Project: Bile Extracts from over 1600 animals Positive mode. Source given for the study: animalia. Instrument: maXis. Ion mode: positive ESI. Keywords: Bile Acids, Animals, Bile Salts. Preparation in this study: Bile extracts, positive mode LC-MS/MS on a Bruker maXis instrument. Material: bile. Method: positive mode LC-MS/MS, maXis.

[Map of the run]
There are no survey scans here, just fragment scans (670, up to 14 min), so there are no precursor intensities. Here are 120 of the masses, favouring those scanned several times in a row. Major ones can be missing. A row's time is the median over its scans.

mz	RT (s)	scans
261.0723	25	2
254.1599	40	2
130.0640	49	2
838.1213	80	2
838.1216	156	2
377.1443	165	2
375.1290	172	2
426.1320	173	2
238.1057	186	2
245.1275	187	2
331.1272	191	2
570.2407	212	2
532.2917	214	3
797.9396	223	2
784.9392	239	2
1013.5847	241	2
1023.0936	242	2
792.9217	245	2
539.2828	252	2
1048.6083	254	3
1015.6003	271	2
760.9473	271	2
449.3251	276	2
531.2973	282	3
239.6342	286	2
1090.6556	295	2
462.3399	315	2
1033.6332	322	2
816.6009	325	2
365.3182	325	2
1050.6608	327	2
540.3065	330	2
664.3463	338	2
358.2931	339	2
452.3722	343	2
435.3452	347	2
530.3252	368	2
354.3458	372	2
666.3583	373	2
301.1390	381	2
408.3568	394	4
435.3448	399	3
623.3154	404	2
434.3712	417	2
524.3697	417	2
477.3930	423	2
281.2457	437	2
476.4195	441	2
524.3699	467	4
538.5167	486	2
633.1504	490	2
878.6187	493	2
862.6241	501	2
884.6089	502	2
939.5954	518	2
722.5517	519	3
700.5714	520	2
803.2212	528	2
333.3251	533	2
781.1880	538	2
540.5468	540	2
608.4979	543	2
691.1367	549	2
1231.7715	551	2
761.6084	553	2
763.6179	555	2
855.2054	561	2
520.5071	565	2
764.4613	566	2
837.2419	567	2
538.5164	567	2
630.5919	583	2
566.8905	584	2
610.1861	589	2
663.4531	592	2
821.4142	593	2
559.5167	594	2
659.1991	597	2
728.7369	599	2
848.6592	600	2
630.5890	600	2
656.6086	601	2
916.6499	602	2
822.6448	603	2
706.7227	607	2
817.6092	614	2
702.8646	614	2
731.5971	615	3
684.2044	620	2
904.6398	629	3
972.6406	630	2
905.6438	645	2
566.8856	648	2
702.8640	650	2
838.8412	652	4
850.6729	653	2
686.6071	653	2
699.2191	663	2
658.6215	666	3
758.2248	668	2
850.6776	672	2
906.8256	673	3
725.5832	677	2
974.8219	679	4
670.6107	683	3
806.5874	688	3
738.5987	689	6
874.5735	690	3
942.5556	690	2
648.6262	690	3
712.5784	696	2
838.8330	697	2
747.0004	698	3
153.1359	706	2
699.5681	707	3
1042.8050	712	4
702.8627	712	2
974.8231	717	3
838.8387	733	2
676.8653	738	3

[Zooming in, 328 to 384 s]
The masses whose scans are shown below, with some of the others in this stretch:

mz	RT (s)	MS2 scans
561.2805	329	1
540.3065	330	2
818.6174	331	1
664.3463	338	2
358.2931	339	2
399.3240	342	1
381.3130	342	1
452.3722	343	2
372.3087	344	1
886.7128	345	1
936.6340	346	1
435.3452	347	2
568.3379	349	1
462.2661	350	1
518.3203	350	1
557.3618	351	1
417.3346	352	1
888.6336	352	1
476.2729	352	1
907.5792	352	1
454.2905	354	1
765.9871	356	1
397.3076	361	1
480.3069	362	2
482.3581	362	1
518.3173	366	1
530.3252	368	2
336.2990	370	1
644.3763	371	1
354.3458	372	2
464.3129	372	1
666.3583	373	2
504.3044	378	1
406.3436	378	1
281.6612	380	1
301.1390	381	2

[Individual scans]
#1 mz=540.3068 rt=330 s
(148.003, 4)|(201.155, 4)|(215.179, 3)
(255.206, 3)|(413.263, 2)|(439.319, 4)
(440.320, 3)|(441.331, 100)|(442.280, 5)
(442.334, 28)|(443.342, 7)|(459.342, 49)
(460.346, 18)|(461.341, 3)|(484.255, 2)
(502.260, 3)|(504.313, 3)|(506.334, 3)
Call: Tentative composition C27H48NaO7S+. The selected precursor is its M+1 isotope peak. Estimated probability 0.67.

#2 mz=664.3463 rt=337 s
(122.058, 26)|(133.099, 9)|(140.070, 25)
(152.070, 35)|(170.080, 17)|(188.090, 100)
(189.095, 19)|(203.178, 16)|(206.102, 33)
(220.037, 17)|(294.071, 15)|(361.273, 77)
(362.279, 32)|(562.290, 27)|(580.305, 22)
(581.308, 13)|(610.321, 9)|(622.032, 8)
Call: C31H55NO12P+; most likely C31H54NO12P as [M+H]+. No structure assigned. Estimated probability 0.79.
Candidates for C31H54NO12P [M+H]+, with the chance of each:
CCCCCC=CCC=CCC=CCC=CCCCC(=O)OC(CO)COP(=O)(O)OCCNCC1(O)OCC(O)C(O)C1O (in silico) (0.13)
CCCCCC=CCC=CCC=CCC=CCCCC(=O)OCC(O)COP(=O)(O)OCCNCC1(O)OCC(O)C(O)C1O (in silico) (0.06)
other (0.81)
Peaks:
m/z 122.058 C7H8NO+
m/z 133.099 C10H13+
m/z 140.070 C7H10NO2+
m/z 152.070 C8H10NO2+
m/z 170.080 C8H12NO3+
m/z 188.090 C8H14NO4+
m/z 203.178 C15H23+
m/z 206.102 C8H16NO5+
m/z 294.071 C10H17NO7P+
m/z 361.273 C23H37O3+
m/z 581.308 C27H50O11P+

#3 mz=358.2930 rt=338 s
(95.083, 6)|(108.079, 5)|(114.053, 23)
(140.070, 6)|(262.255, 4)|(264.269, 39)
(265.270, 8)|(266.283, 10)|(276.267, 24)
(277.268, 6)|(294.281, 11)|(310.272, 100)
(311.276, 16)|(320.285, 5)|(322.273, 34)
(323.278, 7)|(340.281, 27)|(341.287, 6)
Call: Ion formula C20H40NO4+; adduct and structure open. Estimated probability 0.97.
Peaks:
m/z 108.079 C7H10N+
m/z 114.053 C5H8NO2+
m/z 140.070 C7H10NO2+
m/z 264.269 C18H34N+
m/z 266.283 C18H36N+
m/z 276.267 C19H34N+
m/z 310.272 C19H36NO2+
m/z 322.273 C20H36NO2+
m/z 340.281 C20H38NO3+

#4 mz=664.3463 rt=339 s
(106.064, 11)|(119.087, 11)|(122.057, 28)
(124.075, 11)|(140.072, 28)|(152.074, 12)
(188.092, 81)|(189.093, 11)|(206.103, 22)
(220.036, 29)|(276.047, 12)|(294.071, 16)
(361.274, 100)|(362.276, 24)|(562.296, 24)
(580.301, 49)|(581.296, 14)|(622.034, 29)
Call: C31H55NO12P+; most likely C31H54NO12P as [M+H]+. No structure assigned. This scan alone may not settle the call. Estimated probability 0.76.
Candidates for C31H54NO12P [M+H]+, with the chance of each:
CCCCCC=CCC=CCC=CCC=CCCCC(=O)OC(CO)COP(=O)(O)OCCNCC1(O)OCC(O)C(O)C1O (in silico) (0.09)
CCCCCC=CCC=CCC=CCC=CCCCC(=O)OCC(O)COP(=O)(O)OCCNCC1(O)OCC(O)C(O)C1O (in silico) (0.05)
other (0.86)
Peaks:
m/z 106.064 C7H8N+
m/z 119.087 C9H11+
m/z 124.075 C7H10NO+
m/z 188.092 C8H14NO4+
m/z 206.103 C8H16NO5+
m/z 294.071 C10H17NO7P+
m/z 361.274 C23H37O3+
m/z 580.301 C30H47NO8P+

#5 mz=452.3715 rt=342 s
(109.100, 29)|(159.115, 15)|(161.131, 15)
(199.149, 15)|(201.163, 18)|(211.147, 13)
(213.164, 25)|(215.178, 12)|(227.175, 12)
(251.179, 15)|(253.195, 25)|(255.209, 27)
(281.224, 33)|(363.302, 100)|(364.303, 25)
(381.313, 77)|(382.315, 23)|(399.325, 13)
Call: [M+NH4]+ of C27H46O4; a weak lead is C=CCOCCCC(C)C1CCC2C3C(O)CC4CC(O)CCC4(C)C3CC(O)C12C or something close to it. Estimated probability 0.52.
Peaks:
m/z 109.100 C8H13+
m/z 159.115 C12H15+
m/z 161.131 C12H17+
m/z 199.149 C15H19+
m/z 201.163 C15H21+
m/z 211.147 C16H19+
m/z 213.164 C16H21+
m/z 215.178 C16H23+
m/z 363.302 C27H39+
m/z 381.313 C27H41O+
m/z 399.325 C27H43O2+

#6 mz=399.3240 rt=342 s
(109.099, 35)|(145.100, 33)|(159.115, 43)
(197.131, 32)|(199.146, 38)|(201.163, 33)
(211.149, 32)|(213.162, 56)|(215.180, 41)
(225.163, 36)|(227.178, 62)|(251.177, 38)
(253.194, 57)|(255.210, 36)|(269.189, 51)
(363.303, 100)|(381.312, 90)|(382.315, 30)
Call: Appears at about the same time as scan 5, and the two masses fit one molecule, C27H46O4, as [M+NH4]+ there and [M+H-2H2O]+ here. That would make the ion C27H43O2+.
Peaks:
m/z 109.099 C8H13+
m/z 145.100 C11H13+
m/z 159.115 C12H15+
m/z 197.131 C15H17+
m/z 199.146 C15H19+
m/z 201.163 C15H21+
m/z 211.149 C16H19+
m/z 213.162 C16H21+
m/z 215.180 C16H23+
m/z 225.163 C17H21+
m/z 227.178 C17H23+
m/z 253.194 C19H25+
m/z 255.210 C19H27+
m/z 269.189 C19H25O+
m/z 363.303 C27H39+
m/z 381.312 C27H41O+

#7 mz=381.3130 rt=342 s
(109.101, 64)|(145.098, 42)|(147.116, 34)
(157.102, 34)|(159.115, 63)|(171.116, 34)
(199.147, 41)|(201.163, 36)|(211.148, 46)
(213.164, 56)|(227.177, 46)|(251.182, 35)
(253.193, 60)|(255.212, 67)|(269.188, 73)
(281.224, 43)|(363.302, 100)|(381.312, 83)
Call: Ion formula C27H41O+; adduct and structure open. Estimated probability 0.99.
Peaks:
m/z 109.101 C8H13+
m/z 147.116 C11H15+
m/z 157.102 C12H13+
m/z 159.115 C12H15+
m/z 171.116 C13H15+
m/z 199.147 C15H19+
m/z 201.163 C15H21+
m/z 211.148 C16H19+
m/z 213.164 C16H21+
m/z 227.177 C17H23+
m/z 253.193 C19H25+
m/z 255.212 C19H27+
m/z 269.188 C19H25O+
m/z 281.224 C21H29+
m/z 363.302 C27H39+
m/z 381.312 C27H41O+ precursor

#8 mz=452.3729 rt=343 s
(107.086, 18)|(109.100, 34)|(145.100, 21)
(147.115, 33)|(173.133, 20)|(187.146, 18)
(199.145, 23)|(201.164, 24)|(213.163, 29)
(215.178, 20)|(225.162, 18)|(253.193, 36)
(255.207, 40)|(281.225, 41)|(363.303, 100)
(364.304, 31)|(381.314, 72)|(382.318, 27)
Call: Tentative composition C27H50NO4+. This scan alone may not settle the call. Estimated probability 0.74.
Candidates for C27H46O4 [M+NH4]+, with the chance of each:
CC(CCC(O)C(C)(C)O)C1CCC2C3C(O)CC4CC(=O)CCC4(C)C3CCC12C (0.05)
3alpha,7alpha,12alpha-trihydroxy-5beta-cholestan-26-al, CC(C=O)CCCC(C)C1CCC2C3C(O)CC4CC(O)CCC4(C)C3CC(O)C12C (0.04)
5beta-Cholest-25-ene-3alpha,7alpha,12alpha,24-tetrol, C=C(C)C(O)CCC(C)C1CCC2C3C(O)CC4CC(O)CCC4(C)C3CC(O)C12C (0.03)
other (0.88)
Peaks:
m/z 107.086 C8H11+
m/z 109.100 C8H13+
m/z 145.100 C11H13+
m/z 147.115 C11H15+
m/z 173.133 C13H17+
m/z 187.146 C14H19+
m/z 199.145 C15H19+
m/z 201.164 C15H21+
m/z 213.163 C16H21+
m/z 215.178 C16H23+
m/z 225.162 C17H21+
m/z 363.303 C27H39+
m/z 381.314 C27H41O+

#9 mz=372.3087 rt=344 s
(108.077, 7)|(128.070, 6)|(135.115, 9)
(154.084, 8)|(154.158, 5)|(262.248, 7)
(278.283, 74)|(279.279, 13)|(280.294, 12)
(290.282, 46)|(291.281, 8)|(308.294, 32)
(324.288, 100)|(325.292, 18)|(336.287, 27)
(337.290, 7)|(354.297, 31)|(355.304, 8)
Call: Ion formula C21H42NO4+; adduct and structure open. Estimated probability 0.99.
Peaks:
m/z 128.070 C6H10NO2+
m/z 135.115 C10H15+
m/z 154.084 C8H12NO2+
m/z 154.158 C10H20N+
m/z 278.283 C19H36N+
m/z 290.282 C20H36N+
m/z 308.294 C20H38NO+
m/z 324.288 C20H38NO2+
m/z 336.287 C21H38NO2+
m/z 354.297 C21H40NO3+

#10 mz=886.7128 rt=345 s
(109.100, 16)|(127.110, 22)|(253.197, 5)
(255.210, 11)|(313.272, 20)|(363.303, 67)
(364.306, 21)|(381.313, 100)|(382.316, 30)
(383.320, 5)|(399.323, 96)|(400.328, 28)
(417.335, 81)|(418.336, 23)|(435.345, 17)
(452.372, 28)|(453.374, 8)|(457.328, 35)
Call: Comes out with scan 5, and the two masses fit one molecule, C27H46O4, as [M+NH4]+ there and [2M+NH4]+ here. So this ion is probably C54H96NO8+.
Peaks:
m/z 109.100 C8H13+
m/z 127.110 C8H15O+
m/z 255.210 C19H27+
m/z 313.272 C19H37O3+
m/z 363.303 C27H39+
m/z 381.313 C27H41O+
m/z 399.323 C27H43O2+
m/z 417.335 C27H45O3+
m/z 435.345 C27H47O4+
m/z 452.372 C27H50NO4+
m/z 457.328 C29H45O4+

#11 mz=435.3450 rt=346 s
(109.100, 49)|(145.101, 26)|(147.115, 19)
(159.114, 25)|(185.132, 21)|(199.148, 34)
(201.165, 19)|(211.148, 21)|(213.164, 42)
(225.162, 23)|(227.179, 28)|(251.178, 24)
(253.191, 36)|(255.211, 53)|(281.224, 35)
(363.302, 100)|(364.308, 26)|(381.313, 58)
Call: Comes out with scan 5, and the two masses fit one molecule, C27H46O4, as [M+NH4]+ there and [M+H]+ here. So this ion is probably C27H47O4+.
Peaks:
m/z 109.100 C8H13+
m/z 145.101 C11H13+
m/z 147.115 C11H15+
m/z 185.132 C14H17+
m/z 199.148 C15H19+
m/z 201.165 C15H21+
m/z 211.148 C16H19+
m/z 213.164 C16H21+
m/z 225.162 C17H21+
m/z 227.179 C17H23+
m/z 363.302 C27H39+
m/z 381.313 C27H41O+

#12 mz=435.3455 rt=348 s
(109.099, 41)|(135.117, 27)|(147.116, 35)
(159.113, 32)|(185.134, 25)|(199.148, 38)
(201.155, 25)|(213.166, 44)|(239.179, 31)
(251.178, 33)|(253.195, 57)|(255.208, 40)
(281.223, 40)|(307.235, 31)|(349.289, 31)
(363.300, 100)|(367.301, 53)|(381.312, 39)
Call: Appears at about the same time as scan 5, and the two masses fit one molecule, C27H46O4, as [M+NH4]+ there and [M+H]+ here. That would make the ion C27H47O4+.
Peaks:
m/z 109.099 C8H13+
m/z 135.117 C10H15+
m/z 147.116 C11H15+
m/z 199.148 C15H19+
m/z 239.179 C18H23+
m/z 349.289 C26H37+
m/z 363.300 C27H39+
m/z 367.301 C26H39O+
m/z 381.312 C27H41O+

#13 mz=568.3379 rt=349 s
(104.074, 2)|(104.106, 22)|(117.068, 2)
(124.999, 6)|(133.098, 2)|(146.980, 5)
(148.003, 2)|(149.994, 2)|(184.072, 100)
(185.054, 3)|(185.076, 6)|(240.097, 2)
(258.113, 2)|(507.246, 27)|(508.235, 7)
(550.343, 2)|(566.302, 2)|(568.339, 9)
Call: Probably LPC 22:6, C30H50NO7P, as [M+H]+. Estimated probability 0.82.
Peaks:
m/z 104.106 C5H14NO+
m/z 124.999 C2H6O4P+
m/z 184.072 C5H15NO4P+
m/z 568.339 C30H51NO7P+ precursor

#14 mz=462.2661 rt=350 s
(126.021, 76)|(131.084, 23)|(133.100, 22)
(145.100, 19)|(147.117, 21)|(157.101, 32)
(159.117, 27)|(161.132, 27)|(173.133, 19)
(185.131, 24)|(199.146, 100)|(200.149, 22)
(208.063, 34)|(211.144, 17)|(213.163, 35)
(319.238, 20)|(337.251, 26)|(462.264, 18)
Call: Tentative composition C26H40NO4S+. Estimated probability 0.64.
Peaks:
m/z 126.021 C2H8NO3S+
m/z 131.084 C10H11+
m/z 133.100 C10H13+
m/z 145.100 C11H13+
m/z 147.117 C11H15+
m/z 157.101 C12H13+
m/z 159.117 C12H15+
m/z 161.132 C12H17+
m/z 185.131 C14H17+
m/z 199.146 C15H19+
m/z 208.063 C7H14NO4S+
m/z 213.163 C16H21+
m/z 319.238 C24H31+
m/z 462.264 C26H40NO4S+ precursor

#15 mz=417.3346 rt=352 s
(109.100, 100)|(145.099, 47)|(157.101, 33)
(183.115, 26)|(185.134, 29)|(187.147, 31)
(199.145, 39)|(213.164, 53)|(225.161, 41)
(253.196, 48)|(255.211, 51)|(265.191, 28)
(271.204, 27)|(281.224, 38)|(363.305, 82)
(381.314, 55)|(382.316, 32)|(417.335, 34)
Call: Ion formula C27H45O3+; adduct and structure open. Estimated probability 0.99.
Peaks:
m/z 109.100 C8H13+
m/z 157.101 C12H13+
m/z 183.115 C14H15+
m/z 187.147 C14H19+
m/z 199.145 C15H19+
m/z 213.164 C16H21+
m/z 225.161 C17H21+
m/z 255.211 C19H27+
m/z 271.204 C19H27O+
m/z 363.305 C27H39+
m/z 381.314 C27H41O+
m/z 417.335 C27H45O3+ precursor

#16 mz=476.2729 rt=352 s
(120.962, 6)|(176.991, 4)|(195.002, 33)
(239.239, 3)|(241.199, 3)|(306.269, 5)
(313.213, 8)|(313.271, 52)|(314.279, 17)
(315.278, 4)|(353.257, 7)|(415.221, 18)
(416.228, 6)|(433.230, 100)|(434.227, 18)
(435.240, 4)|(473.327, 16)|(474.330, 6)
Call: C21H44NO7P, [M+Na]+: LPE 16:0 or an isomer (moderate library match).
Peaks:
m/z 176.991 C3H7NaO5P+
m/z 195.002 C3H9NaO6P+
m/z 313.271 C19H37O3+
m/z 415.221 C19H37NaO6P+
m/z 433.230 C19H39NaO7P+

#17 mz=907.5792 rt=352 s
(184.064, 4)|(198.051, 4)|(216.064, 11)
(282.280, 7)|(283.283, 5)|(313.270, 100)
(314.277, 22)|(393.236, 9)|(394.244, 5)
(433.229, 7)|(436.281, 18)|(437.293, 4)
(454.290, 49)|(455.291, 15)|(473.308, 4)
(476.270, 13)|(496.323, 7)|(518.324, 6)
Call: Elutes with scan 16, and the two masses fit one molecule, C21H44NO7P, as [M+Na]+ there and [2M+H]+ here. The ion is then C42H89N2O14P2+.
Peaks:
m/z 198.051 C5H13NO5P+
m/z 282.280 C18H36NO+
m/z 313.270 C19H37O3+

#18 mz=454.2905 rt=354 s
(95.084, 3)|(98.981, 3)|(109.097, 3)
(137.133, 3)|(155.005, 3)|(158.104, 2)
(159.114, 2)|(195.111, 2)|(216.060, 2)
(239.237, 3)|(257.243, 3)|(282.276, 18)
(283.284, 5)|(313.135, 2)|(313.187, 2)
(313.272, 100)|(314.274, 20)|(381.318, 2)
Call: Appears at about the same time as scan 16, and the two masses fit one molecule, C21H44NO7P, as [M+Na]+ there and [M+H]+ here. Lipid: LPE 16:0 (C21H44NO7P, [M+H]+).
Peaks:
m/z 282.276 C18H36NO+
m/z 313.272 C19H37O3+

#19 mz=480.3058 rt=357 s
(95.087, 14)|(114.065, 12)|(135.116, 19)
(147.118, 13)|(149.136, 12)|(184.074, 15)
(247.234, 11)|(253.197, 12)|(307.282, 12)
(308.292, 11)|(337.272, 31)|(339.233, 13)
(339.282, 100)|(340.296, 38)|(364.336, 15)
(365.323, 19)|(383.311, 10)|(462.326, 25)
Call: Tentative composition C23H47NO7P+. Estimated probability 0.69. Class: Glycerophospholipids.
Peaks:
m/z 135.116 C10H15+
m/z 147.118 C11H15+
m/z 308.292 C20H38NO+
m/z 337.272 C21H37O3+
m/z 383.311 C23H43O4+

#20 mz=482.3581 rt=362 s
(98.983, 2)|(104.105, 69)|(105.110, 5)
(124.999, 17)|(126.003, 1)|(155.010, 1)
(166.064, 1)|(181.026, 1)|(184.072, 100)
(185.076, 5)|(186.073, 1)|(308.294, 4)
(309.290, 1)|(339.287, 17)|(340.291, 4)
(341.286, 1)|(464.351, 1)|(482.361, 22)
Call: Probably LPC O-16:0, C24H52NO6P, as [M+H]+. Estimated probability 0.75.
Peaks:
m/z 104.105 C5H14NO+
m/z 124.999 C2H6O4P+
m/z 184.072 C5H15NO4P+
m/z 339.287 C21H39O3+
m/z 482.361 C24H53NO6P+ precursor

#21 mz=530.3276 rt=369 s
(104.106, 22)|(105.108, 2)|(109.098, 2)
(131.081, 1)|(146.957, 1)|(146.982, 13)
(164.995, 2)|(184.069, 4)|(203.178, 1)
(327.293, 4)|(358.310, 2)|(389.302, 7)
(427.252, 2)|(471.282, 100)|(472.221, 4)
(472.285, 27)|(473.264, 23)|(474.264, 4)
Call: Tentatively the lipid LPE 22:4 (C27H48NO7P, [M+H]+). This scan alone may not settle the call. Estimated probability 0.63.
Peaks:
m/z 104.106 C5H14NO+
m/z 146.982 C4H4O4P+
m/z 389.302 C25H41O3+
m/z 471.282 C25H44O6P+
m/z 473.264 C24H42O7P+

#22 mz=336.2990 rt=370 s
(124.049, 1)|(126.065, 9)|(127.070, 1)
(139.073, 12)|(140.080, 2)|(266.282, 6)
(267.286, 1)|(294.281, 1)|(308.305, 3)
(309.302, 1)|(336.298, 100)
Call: C20H38N3O+; most likely C20H37N3O as [M+H]+. No structure assigned. Estimated probability 0.76.
Peaks:
m/z 124.049 C5H6N3O+
m/z 126.065 C5H8N3O+
m/z 140.080 C6H10N3O+
m/z 266.282 C18H36N+
m/z 294.281 C19H36NO+
m/z 308.305 C19H38N3+
m/z 336.298 C20H38N3O+ precursor

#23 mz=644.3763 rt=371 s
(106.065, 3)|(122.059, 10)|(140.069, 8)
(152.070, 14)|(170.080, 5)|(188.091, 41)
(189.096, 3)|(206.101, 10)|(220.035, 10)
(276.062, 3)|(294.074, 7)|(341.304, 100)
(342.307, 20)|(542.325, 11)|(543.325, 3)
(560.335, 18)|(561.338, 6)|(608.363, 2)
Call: C29H59NO12P+; most likely C29H58NO12P as [M+H]+. No structure assigned. This scan alone may not settle the call. Estimated probability 0.85.
Candidates for C29H58NO12P [M+H]+, with the chance of each:
CCCCCCCCCCCCCCCCCC(=O)OCC(O)COP(=O)(O)OCCNCC1(O)OCC(O)C(O)C1O (0.26)
CCCCCCCCCCCCCCCCCC(=O)OC(CO)COP(=O)(O)OCCNCC1(O)OCC(O)C(O)C1O (0.13)
other (0.61)
Peaks:
m/z 122.059 C7H8NO+
m/z 140.069 C7H10NO2+
m/z 152.070 C8H10NO2+
m/z 170.080 C8H12NO3+
m/z 188.091 C8H14NO4+
m/z 206.101 C8H16NO5+
m/z 220.035 C7H11NO5P+
m/z 341.304 C21H41O3+

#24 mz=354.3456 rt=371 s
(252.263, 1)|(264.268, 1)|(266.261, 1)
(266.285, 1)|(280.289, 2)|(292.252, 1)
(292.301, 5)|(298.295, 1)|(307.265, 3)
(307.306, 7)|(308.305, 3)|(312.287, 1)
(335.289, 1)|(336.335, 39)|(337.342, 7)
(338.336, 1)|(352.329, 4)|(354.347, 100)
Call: Mass differences fit H2O to 336.335. Tentative formulas, best first: C21H44N3O+ 0.59. If right, neutral C21H43N3O, [M+H]+. Assuming C21H44N3O+: peaks explained: 336.335 C21H42N3+, 308.305 C19H38N3+, 292.301 C20H38N+. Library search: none.

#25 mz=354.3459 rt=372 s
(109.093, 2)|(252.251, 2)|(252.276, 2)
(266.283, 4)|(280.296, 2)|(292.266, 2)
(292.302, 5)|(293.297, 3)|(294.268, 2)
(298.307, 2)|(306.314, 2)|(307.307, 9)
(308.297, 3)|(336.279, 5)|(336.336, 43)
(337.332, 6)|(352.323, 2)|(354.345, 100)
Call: Mass differences fit H2O to 336.336. Tentative formulas, best first: C21H44N3O+ 0.36. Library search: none.

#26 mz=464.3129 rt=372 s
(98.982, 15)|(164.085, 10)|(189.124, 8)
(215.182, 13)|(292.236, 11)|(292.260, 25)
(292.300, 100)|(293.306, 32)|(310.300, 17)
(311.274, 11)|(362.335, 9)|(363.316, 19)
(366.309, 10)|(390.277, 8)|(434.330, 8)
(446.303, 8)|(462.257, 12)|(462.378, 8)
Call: Tentative composition C23H47NO6P+. Estimated probability 0.79.
Peaks:
m/z 292.260 C19H34NO+
m/z 292.300 C20H38N+
m/z 366.309 C19H45NO3P+
m/z 390.277 C20H41NO4P+
m/z 446.303 C23H45NO5P+

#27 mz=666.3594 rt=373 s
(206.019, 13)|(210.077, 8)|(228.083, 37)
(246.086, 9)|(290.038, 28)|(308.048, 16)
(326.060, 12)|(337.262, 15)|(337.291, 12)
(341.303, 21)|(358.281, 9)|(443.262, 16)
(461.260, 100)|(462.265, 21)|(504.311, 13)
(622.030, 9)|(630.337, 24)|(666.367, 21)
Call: Appears at about the same time as scan 23, and the two masses fit one molecule, C29H58NO12P, as [M+H]+ there and [M+Na]+ here. So this ion is probably C29H58NNaO12P+.
Candidates for C29H58NO12P [M+Na]+, with the chance of each:
CCCCCCCCCCCCCCCCCC(=O)OCC(O)COP(=O)(O)OCCNCC1(O)OCC(O)C(O)C1O (0.31)
CCCCCCCCCCCCCCCCCC(=O)OC(CO)COP(=O)(O)OCCNCC1(O)OCC(O)C(O)C1O (0.06)
other (0.63)
Peaks:
m/z 341.303 C21H41O3+

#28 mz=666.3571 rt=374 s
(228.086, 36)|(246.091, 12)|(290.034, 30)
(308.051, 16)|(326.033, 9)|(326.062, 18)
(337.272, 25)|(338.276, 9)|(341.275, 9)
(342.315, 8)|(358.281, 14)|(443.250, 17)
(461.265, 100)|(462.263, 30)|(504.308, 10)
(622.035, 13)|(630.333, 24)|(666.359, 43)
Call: Comes out with scan 23, and together they fit one molecule, C29H58NO12P, as [M+H]+ there and [M+Na]+ here. So this ion is probably C29H58NNaO12P+.
Candidates for C29H58NO12P [M+Na]+, with the chance of each:
CCCCCCCCCCCCCCCCCC(=O)OCC(O)COP(=O)(O)OCCNCC1(O)OCC(O)C(O)C1O (0.35)
CCCCCCCCCCCCCCCCCC(=O)OC(CO)COP(=O)(O)OCCNCC1(O)OCC(O)C(O)C1O (0.07)
other (0.58)
Peaks:
m/z 228.086 C10H14NO5+
m/z 342.315 C24H40N+
m/z 666.359 C29H58NNaO12P+ precursor

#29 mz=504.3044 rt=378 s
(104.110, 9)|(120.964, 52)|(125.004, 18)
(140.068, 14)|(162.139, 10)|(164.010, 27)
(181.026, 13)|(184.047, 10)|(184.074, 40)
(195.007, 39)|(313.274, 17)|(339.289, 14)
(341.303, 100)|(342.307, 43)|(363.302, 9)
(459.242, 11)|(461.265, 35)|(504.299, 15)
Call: Probably LPE 18:0, C23H48NO7P, as [M+Na]+. Estimated probability 0.82.
Peaks:
m/z 140.068 C5H11NNaO2+
m/z 313.274 C19H37O3+
m/z 339.289 C21H39O3+
m/z 341.303 C21H41O3+
m/z 363.302 C20H44O3P+
m/z 459.242 C21H41NaO7P+
m/z 461.265 C21H43NaO7P+
m/z 504.299 C23H48NNaO7P+ precursor

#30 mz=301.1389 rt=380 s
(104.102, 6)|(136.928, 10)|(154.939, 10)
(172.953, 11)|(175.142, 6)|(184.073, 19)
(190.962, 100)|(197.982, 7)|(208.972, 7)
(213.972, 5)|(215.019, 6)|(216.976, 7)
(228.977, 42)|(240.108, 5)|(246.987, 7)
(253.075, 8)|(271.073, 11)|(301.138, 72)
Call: Tentative composition C16H22NaO4+. This ion alone may not settle the call. Much of the strong signal is not assigned to this ion.

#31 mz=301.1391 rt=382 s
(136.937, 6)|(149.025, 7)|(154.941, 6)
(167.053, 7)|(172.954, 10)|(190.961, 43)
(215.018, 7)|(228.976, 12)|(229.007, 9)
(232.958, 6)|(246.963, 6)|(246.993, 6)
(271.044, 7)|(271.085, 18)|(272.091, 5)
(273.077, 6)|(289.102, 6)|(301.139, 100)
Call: Tentative composition C16H22NaO4+. This scan alone may not settle the call.

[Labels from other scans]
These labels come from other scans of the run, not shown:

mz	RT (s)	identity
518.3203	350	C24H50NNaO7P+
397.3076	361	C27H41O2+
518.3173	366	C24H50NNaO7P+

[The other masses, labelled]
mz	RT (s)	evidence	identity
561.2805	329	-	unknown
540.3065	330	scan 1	perhaps an isotope peak of C27H48NaO7S+
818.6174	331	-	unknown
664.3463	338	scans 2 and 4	probably C31H54NO12P [M+H]+
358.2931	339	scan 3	C20H40NO4+
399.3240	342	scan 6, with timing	probably [M+H-2H2O]+ of the molecule that gives 452.3722 (C27H46O4)
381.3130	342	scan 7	C27H41O+
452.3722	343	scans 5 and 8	tentatively C=CCOCCCC(C)C1CCC2C3C(O)CC4CC(O)CCC4(C)C3CC(O)C12C or an isomer, C27H46O4 [M+NH4]+
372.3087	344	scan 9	C21H42NO4+
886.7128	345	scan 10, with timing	probably [2M+NH4]+ of the molecule that gives 452.3722 (C27H46O4)
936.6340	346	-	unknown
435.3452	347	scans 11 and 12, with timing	probably [M+H]+ of the molecule that gives 452.3722 (C27H46O4)
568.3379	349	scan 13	likely LPC 22:6, C30H50NO7P [M+H]+
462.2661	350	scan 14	tentatively C26H40NO4S+
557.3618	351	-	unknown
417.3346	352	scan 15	C27H45O3+
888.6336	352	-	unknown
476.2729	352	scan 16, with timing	probably [M+Na]+ of the molecule that gives 454.2905 (LPE 16:0)
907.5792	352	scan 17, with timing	probably [2M+H]+ of the molecule that gives 454.2905 (LPE 16:0)
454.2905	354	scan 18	LPE 16:0, C21H44NO7P [M+H]+
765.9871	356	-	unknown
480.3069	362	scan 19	tentatively C23H47NO7P+
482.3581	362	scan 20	likely LPC O-16:0, C24H52NO6P [M+H]+
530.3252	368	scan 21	tentatively LPE 22:4, C27H48NO7P [M+H]+
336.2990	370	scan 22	probably C20H37N3O [M+H]+
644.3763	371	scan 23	probably C29H58NO12P [M+H]+
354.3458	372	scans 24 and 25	unknown
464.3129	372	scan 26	tentatively C23H47NO6P+
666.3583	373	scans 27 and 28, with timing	probably [M+Na]+ of the molecule that gives 644.3763 (C29H58NO12P)
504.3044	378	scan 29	likely LPE 18:0, C23H48NO7P [M+Na]+
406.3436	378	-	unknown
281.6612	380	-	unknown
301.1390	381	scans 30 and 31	tentatively C16H22NaO4+ (the spectrum may be mixed)

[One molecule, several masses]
- At 343 s, 4 masses probably come from one molecule, tentatively C=CCOCCCC(C)C1CCC2C3C(O)CC4CC(O)CCC4(C)C3CC(O)C12C or an isomer (C27H46O4): 452.3722 [M+NH4]+, 435.3452 [M+H]+, 399.3240 [M+H-2H2O]+ and 886.7128 [2M+NH4]+.
- At 354 s, 3 masses probably come from one molecule, LPE 16:0 (C21H44NO7P): 454.2905 [M+H]+, 476.2729 [M+Na]+ and 907.5792 [2M+H]+.
- At 371 s, 2 masses probably come from one molecule, C29H58NO12P: 644.3763 [M+H]+ and 666.3583 [M+Na]+.